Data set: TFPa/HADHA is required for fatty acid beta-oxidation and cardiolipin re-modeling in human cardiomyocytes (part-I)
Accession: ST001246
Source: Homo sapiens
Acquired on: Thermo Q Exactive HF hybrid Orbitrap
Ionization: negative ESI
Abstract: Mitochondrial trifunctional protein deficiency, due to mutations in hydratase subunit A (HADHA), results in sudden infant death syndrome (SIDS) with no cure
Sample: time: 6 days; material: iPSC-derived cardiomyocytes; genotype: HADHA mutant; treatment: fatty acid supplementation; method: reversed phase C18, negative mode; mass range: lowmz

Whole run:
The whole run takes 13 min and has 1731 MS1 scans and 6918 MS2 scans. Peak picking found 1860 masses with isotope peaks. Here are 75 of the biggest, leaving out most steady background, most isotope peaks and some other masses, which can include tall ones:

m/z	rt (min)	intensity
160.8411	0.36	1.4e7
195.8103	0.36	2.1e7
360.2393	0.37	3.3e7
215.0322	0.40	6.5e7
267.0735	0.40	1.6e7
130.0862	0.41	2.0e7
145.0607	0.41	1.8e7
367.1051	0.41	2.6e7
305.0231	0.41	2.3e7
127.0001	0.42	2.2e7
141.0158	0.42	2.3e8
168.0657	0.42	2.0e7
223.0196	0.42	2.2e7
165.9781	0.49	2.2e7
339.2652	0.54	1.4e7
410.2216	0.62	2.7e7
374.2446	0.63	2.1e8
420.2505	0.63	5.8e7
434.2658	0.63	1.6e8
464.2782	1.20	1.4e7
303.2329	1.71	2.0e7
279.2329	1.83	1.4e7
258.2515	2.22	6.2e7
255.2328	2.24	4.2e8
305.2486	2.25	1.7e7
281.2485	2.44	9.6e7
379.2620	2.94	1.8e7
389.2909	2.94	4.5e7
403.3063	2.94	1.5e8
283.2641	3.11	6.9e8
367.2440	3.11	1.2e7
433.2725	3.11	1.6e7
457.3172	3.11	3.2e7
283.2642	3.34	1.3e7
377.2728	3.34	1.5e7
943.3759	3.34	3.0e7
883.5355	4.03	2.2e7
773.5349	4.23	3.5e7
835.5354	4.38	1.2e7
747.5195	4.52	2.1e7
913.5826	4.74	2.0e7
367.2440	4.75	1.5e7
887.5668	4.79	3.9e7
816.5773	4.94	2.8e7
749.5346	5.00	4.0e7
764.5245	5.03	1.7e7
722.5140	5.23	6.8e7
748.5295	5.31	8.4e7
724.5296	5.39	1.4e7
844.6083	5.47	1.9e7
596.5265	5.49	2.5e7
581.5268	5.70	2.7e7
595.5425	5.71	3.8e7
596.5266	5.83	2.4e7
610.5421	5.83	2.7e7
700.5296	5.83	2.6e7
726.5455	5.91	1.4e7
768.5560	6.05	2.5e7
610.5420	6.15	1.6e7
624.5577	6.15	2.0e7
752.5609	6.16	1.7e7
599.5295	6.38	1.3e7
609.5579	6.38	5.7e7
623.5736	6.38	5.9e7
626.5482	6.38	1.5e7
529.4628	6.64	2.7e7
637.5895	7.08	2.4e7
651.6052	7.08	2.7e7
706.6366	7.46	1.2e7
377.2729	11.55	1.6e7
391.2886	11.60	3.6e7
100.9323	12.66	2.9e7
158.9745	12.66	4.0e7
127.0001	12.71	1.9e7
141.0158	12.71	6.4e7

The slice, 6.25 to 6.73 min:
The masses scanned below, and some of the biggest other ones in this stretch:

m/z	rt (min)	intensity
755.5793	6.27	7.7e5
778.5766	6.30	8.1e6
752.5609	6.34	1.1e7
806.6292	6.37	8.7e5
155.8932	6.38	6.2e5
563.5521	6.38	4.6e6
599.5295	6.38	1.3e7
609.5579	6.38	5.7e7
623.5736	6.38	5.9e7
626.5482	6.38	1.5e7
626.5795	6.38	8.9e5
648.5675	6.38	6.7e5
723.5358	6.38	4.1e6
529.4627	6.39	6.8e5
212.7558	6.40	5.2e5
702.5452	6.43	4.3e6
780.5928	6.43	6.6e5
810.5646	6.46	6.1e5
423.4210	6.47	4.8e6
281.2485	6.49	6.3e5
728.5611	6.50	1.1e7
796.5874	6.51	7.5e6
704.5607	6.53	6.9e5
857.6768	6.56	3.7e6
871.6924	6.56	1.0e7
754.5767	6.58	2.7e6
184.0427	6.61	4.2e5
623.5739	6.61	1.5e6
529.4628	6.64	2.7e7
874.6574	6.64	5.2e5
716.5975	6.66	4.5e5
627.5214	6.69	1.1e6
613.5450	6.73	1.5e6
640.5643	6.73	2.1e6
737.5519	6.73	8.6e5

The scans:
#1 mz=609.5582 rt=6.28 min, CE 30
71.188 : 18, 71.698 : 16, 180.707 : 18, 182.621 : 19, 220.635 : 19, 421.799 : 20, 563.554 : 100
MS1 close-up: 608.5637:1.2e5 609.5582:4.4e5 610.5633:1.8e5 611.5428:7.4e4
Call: The ion is C37H73N2O4-. This scan alone may not settle the call. Some main peaks are unassigned, so the spectrum may be mixed.

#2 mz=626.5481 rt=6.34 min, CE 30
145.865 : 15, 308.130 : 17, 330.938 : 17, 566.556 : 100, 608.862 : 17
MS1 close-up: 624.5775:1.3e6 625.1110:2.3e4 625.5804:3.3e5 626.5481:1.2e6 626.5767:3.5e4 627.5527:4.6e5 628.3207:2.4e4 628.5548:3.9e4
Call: Elutes with scan 1, and together they fit one molecule, C36H72N2O2, as [M+HCOO]- there and [M+NO3]- here. From this scan alone: Likely inorganic or metal-containing ion.

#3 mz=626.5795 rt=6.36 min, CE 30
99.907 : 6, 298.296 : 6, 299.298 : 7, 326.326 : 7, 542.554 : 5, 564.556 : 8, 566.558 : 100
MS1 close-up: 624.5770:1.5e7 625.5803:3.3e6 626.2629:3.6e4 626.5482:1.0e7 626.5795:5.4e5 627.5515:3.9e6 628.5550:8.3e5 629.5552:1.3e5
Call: Likely inorganic or metal-containing ion. The spectrum may be mixed.

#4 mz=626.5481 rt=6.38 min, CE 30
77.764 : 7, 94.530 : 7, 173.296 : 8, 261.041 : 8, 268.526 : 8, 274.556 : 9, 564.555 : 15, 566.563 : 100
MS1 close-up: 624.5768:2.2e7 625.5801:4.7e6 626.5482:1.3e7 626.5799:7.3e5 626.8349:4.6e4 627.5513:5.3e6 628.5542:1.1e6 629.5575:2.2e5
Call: Comes out with scan 1, and the two masses fit one molecule, C36H72N2O2, as [M+HCOO]- there and [M+NO3]- here. From this scan alone: Likely inorganic or metal-containing ion. This scan alone may not settle the call.

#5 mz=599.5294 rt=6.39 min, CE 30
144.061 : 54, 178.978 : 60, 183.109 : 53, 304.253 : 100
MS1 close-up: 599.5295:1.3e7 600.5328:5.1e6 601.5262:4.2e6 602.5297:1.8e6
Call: Elutes with scan 1, and the two masses fit one molecule, C36H72N2O2, as [M+HCOO]- there and [M+Cl]- here. That would make the ion C36H72ClN2O2-.

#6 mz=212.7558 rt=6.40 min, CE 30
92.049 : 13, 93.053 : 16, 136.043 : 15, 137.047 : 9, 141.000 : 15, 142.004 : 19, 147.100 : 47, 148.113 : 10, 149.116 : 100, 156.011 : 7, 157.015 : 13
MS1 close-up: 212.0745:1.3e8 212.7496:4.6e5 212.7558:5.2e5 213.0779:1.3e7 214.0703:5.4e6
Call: Not annotated. The spectrum may be mixed.

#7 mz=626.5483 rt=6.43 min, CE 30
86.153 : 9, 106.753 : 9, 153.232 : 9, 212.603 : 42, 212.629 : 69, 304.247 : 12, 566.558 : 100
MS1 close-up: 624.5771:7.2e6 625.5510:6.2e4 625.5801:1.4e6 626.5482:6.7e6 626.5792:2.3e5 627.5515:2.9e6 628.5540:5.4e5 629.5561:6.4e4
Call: Comes out with scan 1, and together they fit one molecule, C36H72N2O2, as [M+HCOO]- there and [M+NO3]- here. From this scan alone: Likely inorganic or metal-containing ion.

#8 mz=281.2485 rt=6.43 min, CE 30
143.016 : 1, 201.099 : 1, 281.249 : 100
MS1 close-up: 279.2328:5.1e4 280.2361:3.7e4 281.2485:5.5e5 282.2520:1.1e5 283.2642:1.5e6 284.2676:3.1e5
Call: The ion is C18H33O2-. Possibly formed in the source.

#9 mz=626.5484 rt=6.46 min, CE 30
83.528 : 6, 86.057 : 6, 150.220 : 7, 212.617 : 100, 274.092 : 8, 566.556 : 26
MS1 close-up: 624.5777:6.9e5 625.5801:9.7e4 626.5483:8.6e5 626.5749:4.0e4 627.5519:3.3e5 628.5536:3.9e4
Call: Comes out with scan 1, and together they fit one molecule, C36H72N2O2, as [M+HCOO]- there and [M+NO3]- here. Without that clue: Likely inorganic or metal-containing ion. This scan alone may not settle the call.

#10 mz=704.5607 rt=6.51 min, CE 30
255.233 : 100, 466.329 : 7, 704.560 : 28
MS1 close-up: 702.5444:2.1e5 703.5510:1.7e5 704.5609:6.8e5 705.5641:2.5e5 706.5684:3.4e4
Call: Likely formula C39H80NO7P ([M-H]-, ion C39H79NO7P-).
Peak formulas, by exact mass:
  255.233 C16H31O2-
  466.329 C23H49NO6P-
  704.560 C39H79NO7P- (precursor)

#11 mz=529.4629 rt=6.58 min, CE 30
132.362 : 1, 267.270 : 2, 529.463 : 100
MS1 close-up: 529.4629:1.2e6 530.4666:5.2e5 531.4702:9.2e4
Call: Tentatively Irganox 1076, CCCCCCCCCCCCCCCCCCOC(=O)CCc1cc(C(C)(C)C)c(O)c(C(C)(C)C)c1 or a related isomer (C35H62O3, [M-H]-). Class: Fatty Acyls. This scan alone may not settle the call.
Peak formulas, by exact mass:
  267.270 C18H35O-
  529.463 C35H61O3- (precursor)
Ranked candidates for C35H62O3 [M-H]-:
  Irganox 1076, CCCCCCCCCCCCCCCCCCOC(=O)CCc1cc(C(C)(C)C)c(O)c(C(C)(C)C)c1 0.27
  octadecyl 3-(2,3-ditert-butyl-4-hydroxyphenyl)propanoate, CCCCCCCCCCCCCCCCCCOC(=O)CCc1ccc(O)c(C(C)(C)C)c1C(C)(C)C 0.06
  octadecyl 3-(2,6-ditert-butyl-4-hydroxyphenyl)propanoate, CCCCCCCCCCCCCCCCCCOC(=O)CCc1c(C(C)(C)C)cc(O)cc1C(C)(C)C 0.05
  CCCCCCCCCCCC(CCCCCC)OC(=O)CCc1cc(C(C)(C)C)c(O)c(C(C)(C)C)c1 0.03
  octadecyl 3-(2,5-ditert-butyl-4-hydroxyphenyl)propanoate, CCCCCCCCCCCCCCCCCCOC(=O)CCc1cc(C(C)(C)C)c(O)cc1C(C)(C)C 0.03
  none of these 0.56

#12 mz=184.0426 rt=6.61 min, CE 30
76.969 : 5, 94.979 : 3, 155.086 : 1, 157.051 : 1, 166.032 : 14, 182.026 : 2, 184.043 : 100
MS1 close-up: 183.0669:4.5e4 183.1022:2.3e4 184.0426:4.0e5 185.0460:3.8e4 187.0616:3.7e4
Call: Losses from the precursor: H2O to 166.032.

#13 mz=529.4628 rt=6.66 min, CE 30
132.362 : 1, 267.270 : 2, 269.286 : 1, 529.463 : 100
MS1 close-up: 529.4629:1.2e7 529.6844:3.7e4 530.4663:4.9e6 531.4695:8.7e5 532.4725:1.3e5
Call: The ion is C35H61O3-.

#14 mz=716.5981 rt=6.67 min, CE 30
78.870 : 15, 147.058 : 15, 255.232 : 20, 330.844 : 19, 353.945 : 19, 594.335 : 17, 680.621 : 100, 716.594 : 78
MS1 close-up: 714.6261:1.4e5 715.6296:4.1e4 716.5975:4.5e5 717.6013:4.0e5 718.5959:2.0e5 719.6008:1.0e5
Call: Losses from the precursor: HCl to 680.621. Formula candidates: C42H83ClNO5- 0.22.

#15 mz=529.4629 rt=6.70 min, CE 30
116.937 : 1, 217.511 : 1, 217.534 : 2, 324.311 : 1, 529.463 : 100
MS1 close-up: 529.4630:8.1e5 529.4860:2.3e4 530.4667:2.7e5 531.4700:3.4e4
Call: The ion is C35H61O3-. This scan alone may not settle the call.

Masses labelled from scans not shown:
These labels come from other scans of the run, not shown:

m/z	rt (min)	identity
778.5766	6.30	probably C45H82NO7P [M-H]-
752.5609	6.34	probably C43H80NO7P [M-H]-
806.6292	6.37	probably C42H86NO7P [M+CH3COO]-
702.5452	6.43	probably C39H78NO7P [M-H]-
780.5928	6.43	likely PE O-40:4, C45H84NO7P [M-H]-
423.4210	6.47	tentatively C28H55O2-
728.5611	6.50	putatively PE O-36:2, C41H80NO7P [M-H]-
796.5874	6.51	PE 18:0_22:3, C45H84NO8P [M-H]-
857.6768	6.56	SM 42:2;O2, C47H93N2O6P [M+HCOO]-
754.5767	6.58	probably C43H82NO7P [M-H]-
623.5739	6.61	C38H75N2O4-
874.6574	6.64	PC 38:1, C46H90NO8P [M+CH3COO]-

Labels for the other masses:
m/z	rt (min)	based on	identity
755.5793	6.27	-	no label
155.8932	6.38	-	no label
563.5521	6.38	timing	probably [M-H]- of the molecule that gives 609.5579 (C36H72N2O2)
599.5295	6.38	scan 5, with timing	probably [M+Cl]- of the molecule that gives 609.5579 (C36H72N2O2)
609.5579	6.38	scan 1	probably C37H73N2O4- (the spectrum may be mixed), which with 563.5521, 623.5736, 599.5295 and 626.5482 fits [M+HCOO]- of C36H72N2O2
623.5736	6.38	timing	probably [M+CH3COO]- of the molecule that gives 609.5579 (C36H72N2O2)
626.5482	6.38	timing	probably [M+NO3]- of the molecule that gives 609.5579 (C36H72N2O2)
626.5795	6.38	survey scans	probably an isotope peak of 623.5736
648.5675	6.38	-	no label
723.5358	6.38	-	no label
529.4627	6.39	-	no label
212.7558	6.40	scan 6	no label
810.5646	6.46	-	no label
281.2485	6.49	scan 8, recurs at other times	probably C18H33O2- (perhaps background, or a peak's tail)
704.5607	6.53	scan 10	probably C39H80NO7P [M-H]-
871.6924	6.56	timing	probably [M+CH3COO]- of the molecule that gives 857.6768 (SM 42:2;O2)
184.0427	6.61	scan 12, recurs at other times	no label (perhaps background, or a peak's tail)
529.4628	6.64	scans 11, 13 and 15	tentatively Irganox 1076 or an isomer, C35H62O3 [M-H]-, usually a lab contaminant
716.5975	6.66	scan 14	no label
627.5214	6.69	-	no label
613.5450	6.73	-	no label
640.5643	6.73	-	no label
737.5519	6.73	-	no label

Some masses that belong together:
- At 6.38 min, 5 masses probably come from one molecule, C36H72N2O2: 609.5579 [M+HCOO]-, 563.5521 [M-H]-, 623.5736 [M+CH3COO]-, 599.5295 [M+Cl]- and 626.5482 [M+NO3]-.
- At 6.56 min, 2 masses probably come from one molecule, SM 42:2;O2 (C47H93N2O6P): 857.6768 [M+HCOO]- and 871.6924 [M+CH3COO]-.